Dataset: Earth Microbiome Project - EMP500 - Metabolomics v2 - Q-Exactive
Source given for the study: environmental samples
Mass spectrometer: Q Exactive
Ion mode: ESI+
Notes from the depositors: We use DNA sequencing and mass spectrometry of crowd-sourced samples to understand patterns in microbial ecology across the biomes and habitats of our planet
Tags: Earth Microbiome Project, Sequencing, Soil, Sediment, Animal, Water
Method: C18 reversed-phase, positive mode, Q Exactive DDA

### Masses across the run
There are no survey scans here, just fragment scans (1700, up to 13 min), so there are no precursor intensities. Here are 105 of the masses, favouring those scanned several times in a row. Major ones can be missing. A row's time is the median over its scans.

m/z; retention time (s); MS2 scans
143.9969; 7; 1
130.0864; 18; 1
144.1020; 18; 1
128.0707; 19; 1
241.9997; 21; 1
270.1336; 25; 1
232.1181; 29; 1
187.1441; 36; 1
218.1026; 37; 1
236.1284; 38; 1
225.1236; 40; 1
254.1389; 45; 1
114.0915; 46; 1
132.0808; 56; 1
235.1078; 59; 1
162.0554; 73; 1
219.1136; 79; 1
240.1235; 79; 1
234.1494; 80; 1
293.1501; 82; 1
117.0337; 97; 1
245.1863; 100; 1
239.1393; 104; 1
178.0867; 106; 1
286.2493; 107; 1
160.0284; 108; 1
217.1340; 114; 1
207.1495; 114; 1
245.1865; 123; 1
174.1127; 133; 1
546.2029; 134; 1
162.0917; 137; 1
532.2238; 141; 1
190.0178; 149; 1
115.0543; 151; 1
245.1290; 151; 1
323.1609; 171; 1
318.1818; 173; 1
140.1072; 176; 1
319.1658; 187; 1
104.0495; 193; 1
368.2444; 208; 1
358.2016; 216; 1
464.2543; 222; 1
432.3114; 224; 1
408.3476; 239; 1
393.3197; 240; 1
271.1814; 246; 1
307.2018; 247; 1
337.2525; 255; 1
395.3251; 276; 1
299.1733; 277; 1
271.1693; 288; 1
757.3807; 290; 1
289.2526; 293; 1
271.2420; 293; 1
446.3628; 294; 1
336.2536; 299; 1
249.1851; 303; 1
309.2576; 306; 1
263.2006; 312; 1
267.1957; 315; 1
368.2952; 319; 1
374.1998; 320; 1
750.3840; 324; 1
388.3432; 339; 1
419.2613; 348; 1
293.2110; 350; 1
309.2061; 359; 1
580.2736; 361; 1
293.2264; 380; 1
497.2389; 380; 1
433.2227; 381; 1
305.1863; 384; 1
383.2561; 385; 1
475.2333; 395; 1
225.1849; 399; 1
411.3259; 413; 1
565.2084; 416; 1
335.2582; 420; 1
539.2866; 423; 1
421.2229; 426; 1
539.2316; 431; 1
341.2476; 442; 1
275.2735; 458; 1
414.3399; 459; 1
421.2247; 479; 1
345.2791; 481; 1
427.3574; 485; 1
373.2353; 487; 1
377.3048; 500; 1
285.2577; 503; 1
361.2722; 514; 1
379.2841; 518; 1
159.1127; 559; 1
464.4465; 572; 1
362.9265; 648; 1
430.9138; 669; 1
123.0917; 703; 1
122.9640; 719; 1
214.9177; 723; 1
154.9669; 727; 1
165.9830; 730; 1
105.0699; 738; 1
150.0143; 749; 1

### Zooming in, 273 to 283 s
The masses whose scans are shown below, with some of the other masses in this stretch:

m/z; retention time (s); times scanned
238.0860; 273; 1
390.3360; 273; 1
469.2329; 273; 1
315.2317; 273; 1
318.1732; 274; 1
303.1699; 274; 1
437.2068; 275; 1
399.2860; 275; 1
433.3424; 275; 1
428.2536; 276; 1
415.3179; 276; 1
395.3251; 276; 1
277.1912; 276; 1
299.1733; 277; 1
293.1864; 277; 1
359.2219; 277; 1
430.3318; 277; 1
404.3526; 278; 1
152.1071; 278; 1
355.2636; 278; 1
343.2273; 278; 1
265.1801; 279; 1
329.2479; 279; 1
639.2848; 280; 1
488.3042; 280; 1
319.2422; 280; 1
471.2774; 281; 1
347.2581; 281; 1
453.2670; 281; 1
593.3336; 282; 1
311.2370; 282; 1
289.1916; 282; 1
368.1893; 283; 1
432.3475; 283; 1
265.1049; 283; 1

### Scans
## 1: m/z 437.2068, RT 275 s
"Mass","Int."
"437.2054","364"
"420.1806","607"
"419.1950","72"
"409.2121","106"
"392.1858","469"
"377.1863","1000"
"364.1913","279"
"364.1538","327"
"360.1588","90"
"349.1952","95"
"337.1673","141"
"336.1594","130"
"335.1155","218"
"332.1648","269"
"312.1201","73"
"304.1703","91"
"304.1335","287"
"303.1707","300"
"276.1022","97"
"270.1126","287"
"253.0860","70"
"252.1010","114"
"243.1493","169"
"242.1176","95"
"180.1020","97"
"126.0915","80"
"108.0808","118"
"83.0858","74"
Losses from the precursor: NH3 to 420.1806, CO to 409.2121, CH3NO to 392.1858, C2H4O2 to 377.1863. Candidate ion formulas, none certain: C25H29N2O5+, score 0.60; C17H33N4O7S+, score 0.35. Under C25H29N2O5+: peaks explained: 420.1806 C25H26NO5+, 409.2121 C24H29N2O4+, 392.1858 C24H26NO4+, 377.1863 C23H25N2O3+, 364.1913 C23H26NO3+, 364.1538 C22H22NO4+, 360.1588 C23H22NO3+, 336.1594 C21H22NO3+, 332.1648 C22H22NO2+, 304.1703 C21H22NO+, 304.1335 C20H18NO2+, 303.1707 C17H23N2O3+, 276.1022 C18H14NO2+, 270.1126 C16H16NO3+, 253.0860 C16H13O3+, 243.1493 C15H19N2O+, 242.1176 C15H16NO2+, 180.1020 C10H14NO2+, 126.0915 C7H12NO+, 108.0808 C7H10N+, 83.0858 C6H11+. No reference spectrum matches.

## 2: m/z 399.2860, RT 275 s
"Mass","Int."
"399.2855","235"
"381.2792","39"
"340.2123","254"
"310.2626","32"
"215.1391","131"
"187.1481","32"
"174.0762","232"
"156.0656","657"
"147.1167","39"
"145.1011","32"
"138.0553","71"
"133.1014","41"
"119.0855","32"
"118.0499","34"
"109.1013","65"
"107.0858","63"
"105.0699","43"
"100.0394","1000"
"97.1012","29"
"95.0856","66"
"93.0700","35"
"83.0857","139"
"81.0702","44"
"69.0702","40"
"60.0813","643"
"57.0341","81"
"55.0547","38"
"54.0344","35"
Formula C21H38N2O5 ([M+H]+), rings plus double bonds: 4. No structure assigned.
Annotated peaks: 57.0341 C3H5O+; 60.0813 C3H10N+; 81.0702 C6H9+; 83.0857 C6H11+; 95.0856 C7H11+; 100.0394 C4H6NO2+; 105.0699 C8H9+; 107.0858 C8H11+; 109.1013 C8H13+; 133.1014 C10H13+; 138.0553 C7H8NO2+; 156.0656 C7H10NO3+; 174.0762 C7H12NO4+; 215.1391 C10H19N2O3+; 340.2123 C18H30NO5+ (loss of C3H9N); 399.2855 C21H39N2O5+ (precursor)

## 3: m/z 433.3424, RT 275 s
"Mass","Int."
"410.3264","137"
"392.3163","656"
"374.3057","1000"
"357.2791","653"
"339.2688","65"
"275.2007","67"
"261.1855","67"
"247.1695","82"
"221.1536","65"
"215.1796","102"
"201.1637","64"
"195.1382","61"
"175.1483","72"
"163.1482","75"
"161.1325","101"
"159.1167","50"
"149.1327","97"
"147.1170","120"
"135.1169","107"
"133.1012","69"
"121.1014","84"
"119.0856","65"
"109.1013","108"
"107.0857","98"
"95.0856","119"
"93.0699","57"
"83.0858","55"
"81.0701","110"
Candidate ion formulas, none certain: C26H45N2O3+, score 0.82. Top candidate: [M+H]+ of C26H44N2O3. Under C26H45N2O3+: assigned product ions: 392.3163 C24H42NO3+, 374.3057 C24H40NO2+, 357.2791 C24H37O2+, 339.2688 C24H35O+, 275.2007 C18H27O2+, 261.1855 C17H25O2+, 247.1695 C16H23O2+, 221.1536 C14H21O2+, 215.1796 C16H23+, 201.1637 C15H21+, 195.1382 C12H19O2+, 175.1483 C13H19+, 163.1482 C12H19+, 161.1325 C12H17+, 159.1167 C12H15+, 149.1327 C11H17+, 147.1170 C11H15+, 135.1169 C10H15+, 133.1012 C10H13+, 119.0856 C9H11+, 109.1013 C8H13+, 107.0857 C8H11+, 95.0856 C7H11+, 93.0699 C7H9+, 83.0858 C6H11+, 81.0701 C6H9+. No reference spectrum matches.

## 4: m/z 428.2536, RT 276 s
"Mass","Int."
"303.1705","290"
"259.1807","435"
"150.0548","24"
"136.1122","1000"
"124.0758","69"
Fragments with one fitting formula: 136.1122 C9H14N+, 124.0758 C7H10NO+. Candidate ion formulas, none certain: C24H34N3O4+, score 0.12. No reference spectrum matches.

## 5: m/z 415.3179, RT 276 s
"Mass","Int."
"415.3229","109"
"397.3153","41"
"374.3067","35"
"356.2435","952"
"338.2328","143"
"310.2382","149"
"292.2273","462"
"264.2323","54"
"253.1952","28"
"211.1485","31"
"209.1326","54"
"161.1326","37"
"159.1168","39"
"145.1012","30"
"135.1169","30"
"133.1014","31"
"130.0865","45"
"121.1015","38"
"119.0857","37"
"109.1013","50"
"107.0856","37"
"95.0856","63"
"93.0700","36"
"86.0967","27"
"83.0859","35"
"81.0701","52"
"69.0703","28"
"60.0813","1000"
Losses from the precursor: C3H9N to 356.2435. Fragments with one fitting formula: 109.1013 C8H13+, 95.0856 C7H11+, 81.0701 C6H9+, 60.0813 C3H10N+. No formula scored well. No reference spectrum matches.

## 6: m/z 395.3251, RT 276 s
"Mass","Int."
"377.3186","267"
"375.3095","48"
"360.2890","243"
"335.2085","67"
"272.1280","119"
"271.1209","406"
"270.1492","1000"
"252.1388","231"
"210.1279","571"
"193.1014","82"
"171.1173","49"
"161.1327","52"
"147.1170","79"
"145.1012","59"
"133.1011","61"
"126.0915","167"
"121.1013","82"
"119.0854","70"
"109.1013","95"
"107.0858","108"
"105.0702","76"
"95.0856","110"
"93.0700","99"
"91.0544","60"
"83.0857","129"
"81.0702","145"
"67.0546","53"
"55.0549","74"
Losses from the precursor: H2O + NH3 to 360.2890. Fragments with one fitting formula: 161.1327 C12H17+, 147.1170 C11H15+, 145.1012 C11H13+, 133.1011 C10H13+, 126.0915 C7H12NO+, 119.0854 C9H11+, 109.1013 C8H13+, 107.0858 C8H11+, 105.0702 C8H9+, 95.0856 C7H11+, 93.0700 C7H9+, 91.0544 C7H7+, 83.0857 C6H11+, 81.0702 C6H9+, 67.0546 C5H7+. No formula scored well. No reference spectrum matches.

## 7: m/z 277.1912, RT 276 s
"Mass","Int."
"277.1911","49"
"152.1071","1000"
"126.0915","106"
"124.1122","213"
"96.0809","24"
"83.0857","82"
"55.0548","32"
Tentative composition C16H25N2O2+.
Annotated peaks: 83.0857 C6H11+; 124.1122 C8H14N+; 126.0915 C7H12NO+; 152.1071 C9H14NO+; 277.1911 C16H25N2O2+ (precursor)

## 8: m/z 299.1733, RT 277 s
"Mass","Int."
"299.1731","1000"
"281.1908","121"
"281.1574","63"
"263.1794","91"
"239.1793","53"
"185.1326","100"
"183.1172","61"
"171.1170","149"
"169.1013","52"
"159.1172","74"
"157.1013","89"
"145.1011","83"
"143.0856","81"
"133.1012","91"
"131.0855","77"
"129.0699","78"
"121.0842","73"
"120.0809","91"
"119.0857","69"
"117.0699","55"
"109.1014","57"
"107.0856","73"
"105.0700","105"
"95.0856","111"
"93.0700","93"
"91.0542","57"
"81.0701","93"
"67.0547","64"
Fragments with one fitting formula: 171.1170 C13H15+, 159.1172 C12H15+, 157.1013 C12H13+, 145.1011 C11H13+, 143.0856 C11H11+, 133.1012 C10H13+, 131.0855 C10H11+, 129.0699 C10H9+, 120.0809 C8H10N+, 119.0857 C9H11+, 117.0699 C9H9+, 109.1014 C8H13+, 107.0856 C8H11+, 105.0700 C8H9+, 95.0856 C7H11+, 93.0700 C7H9+, 91.0542 C7H7+, 81.0701 C6H9+, 67.0547 C5H7+. No formula scored well. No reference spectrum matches.

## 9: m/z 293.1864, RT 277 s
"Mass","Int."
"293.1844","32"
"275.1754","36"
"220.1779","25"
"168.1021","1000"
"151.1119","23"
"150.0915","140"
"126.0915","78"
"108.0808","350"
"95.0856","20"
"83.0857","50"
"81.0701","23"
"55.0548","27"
The ion is C16H25N2O3+.
Annotated peaks: 83.0857 C6H11+; 108.0808 C7H10N+; 126.0915 C7H12NO+; 150.0915 C9H12NO+; 168.1021 C9H14NO2+; 293.1844 C16H25N2O3+ (precursor)

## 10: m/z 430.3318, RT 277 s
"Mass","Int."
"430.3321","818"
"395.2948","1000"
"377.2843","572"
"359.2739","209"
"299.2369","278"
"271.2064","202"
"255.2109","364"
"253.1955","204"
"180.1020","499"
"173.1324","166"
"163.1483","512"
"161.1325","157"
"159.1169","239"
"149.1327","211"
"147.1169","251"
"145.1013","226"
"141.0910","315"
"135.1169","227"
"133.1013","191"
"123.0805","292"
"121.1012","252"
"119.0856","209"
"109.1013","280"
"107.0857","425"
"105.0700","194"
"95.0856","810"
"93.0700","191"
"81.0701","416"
Tentative composition C27H44NO3+. This scan alone may not settle the call.
Annotated peaks: 81.0701 C6H9+; 93.0700 C7H9+; 95.0856 C7H11+; 105.0700 C8H9+; 107.0857 C8H11+; 109.1013 C8H13+; 119.0856 C9H11+; 123.0805 C8H11O+; 133.1013 C10H13+; 135.1169 C10H15+; 141.0910 C8H13O2+; 145.1013 C11H13+; 147.1169 C11H15+; 149.1327 C11H17+; 159.1169 C12H15+; 161.1325 C12H17+; 163.1483 C12H19+; 173.1324 C13H17+; 180.1020 C10H14NO2+; 253.1955 C19H25+; 255.2109 C19H27+; 271.2064 C19H27O+; 299.2369 C21H31O+; 359.2739 C27H35+; 377.2843 C27H37O+ (loss of 2 H2O + NH3); 395.2948 C27H39O2+ (loss of H2O + NH3); 430.3321 C27H44NO3+ (precursor)

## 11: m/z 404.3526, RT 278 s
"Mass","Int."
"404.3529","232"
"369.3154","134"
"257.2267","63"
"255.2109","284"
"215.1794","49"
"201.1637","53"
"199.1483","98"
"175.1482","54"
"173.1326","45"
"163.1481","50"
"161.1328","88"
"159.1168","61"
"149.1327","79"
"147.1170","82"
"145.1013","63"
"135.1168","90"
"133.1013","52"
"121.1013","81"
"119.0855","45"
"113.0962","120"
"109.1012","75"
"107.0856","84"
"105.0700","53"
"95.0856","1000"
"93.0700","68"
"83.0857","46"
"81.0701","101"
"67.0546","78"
The ion is C26H46NO2+. Likely class: Steroids and steroid derivatives.
Annotated peaks: 67.0546 C5H7+; 81.0701 C6H9+; 83.0857 C6H11+; 93.0700 C7H9+; 95.0856 C7H11+; 105.0700 C8H9+; 107.0856 C8H11+; 109.1012 C8H13+; 113.0962 C7H13O+; 119.0855 C9H11+; 133.1013 C10H13+; 135.1168 C10H15+; 145.1013 C11H13+; 147.1170 C11H15+; 149.1327 C11H17+; 159.1168 C12H15+; 161.1328 C12H17+; 163.1481 C12H19+; 173.1326 C13H17+; 175.1482 C13H19+; 199.1483 C15H19+; 201.1637 C15H21+; 215.1794 C16H23+; 257.2267 C19H29+; 369.3154 C26H41O+ (loss of H2O + NH3); 404.3529 C26H46NO2+ (precursor)

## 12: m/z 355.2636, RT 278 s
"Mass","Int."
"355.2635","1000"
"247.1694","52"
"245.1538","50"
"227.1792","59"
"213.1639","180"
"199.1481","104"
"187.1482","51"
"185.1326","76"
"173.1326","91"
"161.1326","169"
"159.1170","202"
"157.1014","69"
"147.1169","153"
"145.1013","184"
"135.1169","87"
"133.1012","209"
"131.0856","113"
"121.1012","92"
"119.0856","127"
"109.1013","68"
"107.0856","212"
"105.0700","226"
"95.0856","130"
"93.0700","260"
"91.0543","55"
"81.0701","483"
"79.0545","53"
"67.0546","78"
The ion is C24H35O2+. Likely class: Steroids and steroid derivatives.
Annotated peaks: 67.0546 C5H7+; 79.0545 C6H7+; 81.0701 C6H9+; 91.0543 C7H7+; 93.0700 C7H9+; 95.0856 C7H11+; 105.0700 C8H9+; 107.0856 C8H11+; 109.1013 C8H13+; 119.0856 C9H11+; 131.0856 C10H11+; 133.1012 C10H13+; 135.1169 C10H15+; 145.1013 C11H13+; 147.1169 C11H15+; 157.1014 C12H13+; 159.1170 C12H15+; 161.1326 C12H17+; 173.1326 C13H17+; 185.1326 C14H17+; 187.1482 C14H19+; 199.1481 C15H19+; 213.1639 C16H21+; 227.1792 C17H23+; 245.1538 C16H21O2+; 247.1694 C16H23O2+; 355.2635 C24H35O2+ (precursor)

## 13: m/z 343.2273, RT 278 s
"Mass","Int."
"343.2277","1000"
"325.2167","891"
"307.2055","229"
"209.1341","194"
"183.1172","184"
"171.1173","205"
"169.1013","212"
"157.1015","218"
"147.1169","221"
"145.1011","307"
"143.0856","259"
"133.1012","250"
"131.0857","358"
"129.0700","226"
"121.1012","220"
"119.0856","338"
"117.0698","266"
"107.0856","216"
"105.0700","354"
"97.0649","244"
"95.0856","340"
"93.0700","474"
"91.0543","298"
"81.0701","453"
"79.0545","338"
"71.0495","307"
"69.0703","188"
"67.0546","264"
The ion is C22H31O3+.
Annotated peaks: 67.0546 C5H7+; 69.0703 C5H9+; 71.0495 C4H7O+; 79.0545 C6H7+; 81.0701 C6H9+; 91.0543 C7H7+; 93.0700 C7H9+; 95.0856 C7H11+; 97.0649 C6H9O+; 105.0700 C8H9+; 107.0856 C8H11+; 117.0698 C9H9+; 119.0856 C9H11+; 129.0700 C10H9+; 131.0857 C10H11+; 133.1012 C10H13+; 143.0856 C11H11+; 145.1011 C11H13+; 147.1169 C11H15+; 157.1015 C12H13+; 169.1013 C13H13+; 171.1173 C13H15+; 183.1172 C14H15+; 307.2055 C22H27O+ (loss of 2 H2O); 325.2167 C22H29O2+ (loss of H2O); 343.2277 C22H31O3+ (precursor)

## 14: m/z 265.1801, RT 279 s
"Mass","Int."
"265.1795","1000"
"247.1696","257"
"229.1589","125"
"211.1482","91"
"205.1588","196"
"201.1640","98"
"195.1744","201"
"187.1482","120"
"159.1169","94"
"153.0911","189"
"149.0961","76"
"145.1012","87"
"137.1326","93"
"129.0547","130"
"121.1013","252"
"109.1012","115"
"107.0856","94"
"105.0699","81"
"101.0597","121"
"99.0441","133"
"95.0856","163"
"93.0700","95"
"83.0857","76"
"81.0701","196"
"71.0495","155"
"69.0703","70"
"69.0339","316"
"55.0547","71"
The ion is C16H25O3+.
Annotated peaks: 55.0547 C4H7+; 69.0339 C4H5O+; 69.0703 C5H9+; 71.0495 C4H7O+; 81.0701 C6H9+; 83.0857 C6H11+; 93.0700 C7H9+; 95.0856 C7H11+; 99.0441 C5H7O2+; 101.0597 C5H9O2+; 105.0699 C8H9+; 107.0856 C8H11+; 109.1012 C8H13+; 129.0547 C6H9O3+; 137.1326 C10H17+; 145.1012 C11H13+; 149.0961 C10H13O+; 153.0911 C9H13O2+; 159.1169 C12H15+; 187.1482 C14H19+ (loss of C2H6O3); 195.1744 C13H23O+ (loss of C3H2O2); 201.1640 C15H21+ (loss of CH2O2 + H2O); 205.1588 C14H21O+ (loss of C2H4O2); 211.1482 C16H19+ (loss of 3 H2O); 229.1589 C16H21O+ (loss of 2 H2O); 247.1696 C16H23O2+ (loss of H2O); 265.1795 C16H25O3+ (precursor)

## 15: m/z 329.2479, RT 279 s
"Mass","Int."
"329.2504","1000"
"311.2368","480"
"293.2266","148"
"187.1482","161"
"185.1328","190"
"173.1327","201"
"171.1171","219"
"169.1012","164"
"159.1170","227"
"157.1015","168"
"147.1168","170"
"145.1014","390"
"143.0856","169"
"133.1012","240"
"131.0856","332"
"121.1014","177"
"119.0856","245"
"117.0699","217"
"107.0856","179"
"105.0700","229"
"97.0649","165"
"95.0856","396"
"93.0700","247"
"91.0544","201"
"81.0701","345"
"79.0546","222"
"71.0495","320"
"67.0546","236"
C22H32O2, [M+H]+: FA 22:6 or an isomer (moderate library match). Belongs to fatty acid.
Annotated peaks: 67.0546 C5H7+; 79.0546 C6H7+; 81.0701 C6H9+; 91.0544 C7H7+; 93.0700 C7H9+; 95.0856 C7H11+; 105.0700 C8H9+; 107.0856 C8H11+; 117.0699 C9H9+; 119.0856 C9H11+; 131.0856 C10H11+; 133.1012 C10H13+; 143.0856 C11H11+; 145.1014 C11H13+; 147.1168 C11H15+; 157.1015 C12H13+; 159.1170 C12H15+; 169.1012 C13H13+; 171.1171 C13H15+; 173.1327 C13H17+; 185.1328 C14H17+; 187.1482 C14H19+; 293.2266 C22H29+ (loss of 2 H2O); 311.2368 C22H31O+ (loss of H2O); 329.2504 C22H33O2+ (precursor)

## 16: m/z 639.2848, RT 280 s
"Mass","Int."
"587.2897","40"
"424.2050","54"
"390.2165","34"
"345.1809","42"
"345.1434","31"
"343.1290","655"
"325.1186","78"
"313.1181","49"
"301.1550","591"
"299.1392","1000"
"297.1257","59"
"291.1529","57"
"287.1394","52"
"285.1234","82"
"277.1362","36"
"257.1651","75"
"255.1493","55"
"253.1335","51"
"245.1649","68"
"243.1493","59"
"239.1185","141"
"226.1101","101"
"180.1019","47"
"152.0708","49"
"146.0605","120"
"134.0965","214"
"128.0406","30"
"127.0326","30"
Fragments with one fitting formula: 134.0965 C9H12N+. Candidate ion formulas, none certain: C27H44N4NaO12+, score 0.19. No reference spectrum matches.

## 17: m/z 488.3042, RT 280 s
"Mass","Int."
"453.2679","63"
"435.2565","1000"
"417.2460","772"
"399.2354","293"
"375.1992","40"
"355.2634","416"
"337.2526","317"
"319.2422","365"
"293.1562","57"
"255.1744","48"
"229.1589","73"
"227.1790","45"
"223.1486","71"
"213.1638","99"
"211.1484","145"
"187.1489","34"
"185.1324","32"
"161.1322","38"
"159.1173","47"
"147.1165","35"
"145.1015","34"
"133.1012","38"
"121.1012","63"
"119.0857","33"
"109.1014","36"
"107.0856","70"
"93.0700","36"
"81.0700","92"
Likely formula C25H42O6S ([M+NH4]+, ion C25H46NO6S+). Likely class: Steroids and steroid derivatives.
Annotated peaks: 81.0700 C6H9+; 107.0856 C8H11+; 159.1173 C12H15+; 211.1484 C16H19+; 213.1638 C16H21+; 223.1486 C17H19+; 227.1790 C17H23+; 229.1589 C16H21O+; 255.1744 C18H23O+; 319.2422 C24H31+; 337.2526 C24H33O+; 355.2634 C24H35O2+; 399.2354 C25H35O2S+; 417.2460 C25H37O3S+; 435.2565 C25H39O4S+ (loss of 2 H2O + NH3); 453.2679 C25H41O5S+ (loss of H2O + NH3)
Ranked candidates for C25H42O6S [M+NH4]+: CC(CCC(=O)O)C1CCC2C3C(O)CC4CC(S(C)(=O)=O)CCC4(C)C3CC(O)C12C (in silico) 0.09; CC(CCC(=O)S(C)(=O)=O)C1CCC2C3C(O)CC4CC(O)CCC4(C)C3CC(O)C12C (in silico) 0.04; CC(CCC(=O)O)C1CCC2C3C(O)CC4CC(O)CC(S(C)(=O)=O)C4(C)C3CCC12C 0.03; something else 0.84

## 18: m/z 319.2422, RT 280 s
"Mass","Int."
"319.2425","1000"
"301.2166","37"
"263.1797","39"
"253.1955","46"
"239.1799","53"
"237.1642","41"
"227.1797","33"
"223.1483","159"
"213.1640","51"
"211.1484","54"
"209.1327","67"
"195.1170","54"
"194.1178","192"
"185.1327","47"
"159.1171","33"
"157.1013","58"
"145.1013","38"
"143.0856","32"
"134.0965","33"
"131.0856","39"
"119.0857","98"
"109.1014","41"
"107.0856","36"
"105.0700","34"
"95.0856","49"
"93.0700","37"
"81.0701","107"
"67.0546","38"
Tentative composition C24H31+. Another ion of the same compound would help confirm this.
Annotated peaks: 67.0546 C5H7+; 81.0701 C6H9+; 93.0700 C7H9+; 95.0856 C7H11+; 105.0700 C8H9+; 107.0856 C8H11+; 109.1014 C8H13+; 119.0857 C9H11+; 131.0856 C10H11+; 143.0856 C11H11+; 145.1013 C11H13+; 157.1013 C12H13+; 159.1171 C12H15+; 185.1327 C14H17+; 195.1170 C15H15+; 209.1327 C16H17+; 211.1484 C16H19+; 213.1640 C16H21+; 223.1483 C17H19+ (loss of C7H12); 227.1797 C17H23+ (loss of C7H8); 237.1642 C18H21+ (loss of C6H10); 239.1799 C18H23+ (loss of C6H8); 253.1955 C19H25+ (loss of C5H6); 263.1797 C20H23+ (loss of C4H8); 319.2425 C24H31+ (precursor)

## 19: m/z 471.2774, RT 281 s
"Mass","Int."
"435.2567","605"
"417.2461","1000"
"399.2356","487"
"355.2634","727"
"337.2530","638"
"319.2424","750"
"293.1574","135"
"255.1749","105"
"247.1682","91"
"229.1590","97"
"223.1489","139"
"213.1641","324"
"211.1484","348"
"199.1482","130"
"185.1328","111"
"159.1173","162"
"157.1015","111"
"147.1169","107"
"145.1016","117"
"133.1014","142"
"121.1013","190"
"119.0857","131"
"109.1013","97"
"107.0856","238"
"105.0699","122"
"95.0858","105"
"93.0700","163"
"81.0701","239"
Elutes with scan 17, and the two masses fit one molecule, C25H42O6S, as [M+NH4]+ there and [M+H]+ here. The ion is then C25H43O6S+.
Annotated peaks: 81.0701 C6H9+; 93.0700 C7H9+; 95.0858 C7H11+; 105.0699 C8H9+; 107.0856 C8H11+; 109.1013 C8H13+; 119.0857 C9H11+; 133.1014 C10H13+; 145.1016 C11H13+; 147.1169 C11H15+; 157.1015 C12H13+; 159.1173 C12H15+; 185.1328 C14H17+; 199.1482 C15H19+; 211.1484 C16H19+; 213.1641 C16H21+; 223.1489 C17H19+; 229.1590 C16H21O+; 255.1749 C18H23O+; 293.1574 C17H25O2S+; 319.2424 C24H31+; 337.2530 C24H33O+; 355.2634 C24H35O2+; 399.2356 C25H35O2S+; 417.2461 C25H37O3S+ (loss of 3 H2O); 435.2567 C25H39O4S+ (loss of 2 H2O)
Ranked candidates for C25H42O6S [M+H]+: CC(CCC(=O)O)C1CCC2C3C(O)CC4CC(S(C)(=O)=O)CCC4(C)C3CC(O)C12C (in silico) 0.12; CC(CCC(=O)O)C1CCC2C3C(O)CC4CC(O)CC(S(C)(=O)=O)C4(C)C3CCC12C 0.03; something else 0.85

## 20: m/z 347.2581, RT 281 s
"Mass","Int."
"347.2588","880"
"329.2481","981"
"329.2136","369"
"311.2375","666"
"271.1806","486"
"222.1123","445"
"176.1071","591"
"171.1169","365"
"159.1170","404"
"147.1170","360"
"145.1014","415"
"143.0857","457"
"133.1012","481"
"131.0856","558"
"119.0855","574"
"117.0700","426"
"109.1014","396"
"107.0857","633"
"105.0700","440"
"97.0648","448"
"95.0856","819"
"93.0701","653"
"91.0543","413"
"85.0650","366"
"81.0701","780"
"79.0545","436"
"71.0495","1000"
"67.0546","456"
The ion is C22H35O3+.
Annotated peaks: 67.0546 C5H7+; 71.0495 C4H7O+; 79.0545 C6H7+; 81.0701 C6H9+; 85.0650 C5H9O+; 91.0543 C7H7+; 93.0701 C7H9+; 95.0856 C7H11+; 97.0648 C6H9O+; 105.0700 C8H9+; 107.0857 C8H11+; 109.1014 C8H13+; 117.0700 C9H9+; 119.0855 C9H11+; 131.0856 C10H11+; 133.1012 C10H13+; 143.0857 C11H11+; 145.1014 C11H13+; 147.1170 C11H15+; 159.1170 C12H15+; 171.1169 C13H15+; 311.2375 C22H31O+ (loss of 2 H2O); 329.2481 C22H33O2+ (loss of H2O); 347.2588 C22H35O3+ (precursor)
Ranked candidates for C22H36O4 [M+H-H2O]+: Ciprostene (calcium salt), CCCCCC(O)C=CC1C(O)CC2(C)CC(=CCCCC(=O)O)CC12 0.28; something else 0.72

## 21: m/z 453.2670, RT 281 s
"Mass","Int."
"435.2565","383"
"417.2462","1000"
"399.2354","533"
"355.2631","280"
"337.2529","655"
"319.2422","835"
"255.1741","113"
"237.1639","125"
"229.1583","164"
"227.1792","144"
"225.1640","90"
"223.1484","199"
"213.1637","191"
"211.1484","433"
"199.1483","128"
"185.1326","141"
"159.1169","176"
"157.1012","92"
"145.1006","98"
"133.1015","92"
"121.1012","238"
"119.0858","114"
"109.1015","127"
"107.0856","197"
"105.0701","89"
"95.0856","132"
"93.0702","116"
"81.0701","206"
Elutes with scan 17, and the two masses fit one molecule, C25H42O6S, as [M+NH4]+ there and [M+H-H2O]+ here. That would make the ion C25H41O5S+.
Annotated peaks: 81.0701 C6H9+; 93.0702 C7H9+; 95.0856 C7H11+; 105.0701 C8H9+; 107.0856 C8H11+; 109.1015 C8H13+; 119.0858 C9H11+; 133.1015 C10H13+; 145.1006 C11H13+; 157.1012 C12H13+; 159.1169 C12H15+; 185.1326 C14H17+; 199.1483 C15H19+; 211.1484 C16H19+; 213.1637 C16H21+; 223.1484 C17H19+; 225.1640 C17H21+; 227.1792 C17H23+; 229.1583 C16H21O+; 237.1639 C18H21+; 255.1741 C18H23O+; 319.2422 C24H31+; 337.2529 C24H33O+; 355.2631 C24H35O2+; 399.2354 C25H35O2S+ (loss of 3 H2O); 417.2462 C25H37O3S+ (loss of 2 H2O); 435.2565 C25H39O4S+ (loss of H2O)

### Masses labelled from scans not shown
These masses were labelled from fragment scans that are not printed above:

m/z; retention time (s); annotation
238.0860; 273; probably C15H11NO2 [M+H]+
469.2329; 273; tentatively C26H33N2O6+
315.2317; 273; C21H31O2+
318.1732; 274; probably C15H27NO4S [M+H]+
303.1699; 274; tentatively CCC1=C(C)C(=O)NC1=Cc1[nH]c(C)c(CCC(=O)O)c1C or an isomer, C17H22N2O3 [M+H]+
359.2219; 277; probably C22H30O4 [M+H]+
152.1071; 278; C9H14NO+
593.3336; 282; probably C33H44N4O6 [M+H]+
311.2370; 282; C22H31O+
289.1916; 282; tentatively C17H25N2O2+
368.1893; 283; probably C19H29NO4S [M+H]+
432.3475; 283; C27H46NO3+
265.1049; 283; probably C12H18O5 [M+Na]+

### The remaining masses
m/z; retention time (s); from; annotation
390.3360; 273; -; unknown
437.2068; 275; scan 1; unknown
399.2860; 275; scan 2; probably C21H38N2O5 [M+H]+
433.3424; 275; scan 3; unknown
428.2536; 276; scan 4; unknown
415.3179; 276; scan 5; unknown
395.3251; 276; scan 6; unknown
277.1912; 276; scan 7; tentatively C16H25N2O2+
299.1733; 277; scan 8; unknown
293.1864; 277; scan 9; C16H25N2O3+
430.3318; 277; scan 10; tentatively C27H44NO3+
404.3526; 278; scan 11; C26H46NO2+
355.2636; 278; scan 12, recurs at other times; C24H35O2+ (perhaps background, or a peak's tail)
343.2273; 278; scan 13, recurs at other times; C22H31O3+ (perhaps background, or a peak's tail)
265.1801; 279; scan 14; C16H25O3+
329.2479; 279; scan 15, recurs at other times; tentatively FA 22:6 or an isomer, C22H32O2 [M+H]+ (perhaps background, or a peak's tail)
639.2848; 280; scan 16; unknown
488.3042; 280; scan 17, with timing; probably [M+NH4]+ of the molecule that gives 471.2774 (C25H42O6S)
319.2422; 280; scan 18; tentatively C24H31+
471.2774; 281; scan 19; probably C25H42O6S [M+H]+
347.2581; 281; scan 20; C22H35O3+
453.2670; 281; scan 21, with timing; probably [M+H-H2O]+ of the molecule that gives 471.2774 (C25H42O6S)

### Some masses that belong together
- At 281 s, 3 masses probably come from one molecule, C25H42O6S: 471.2774 [M+H]+, 488.3042 [M+NH4]+ and 453.2670 [M+H-H2O]+.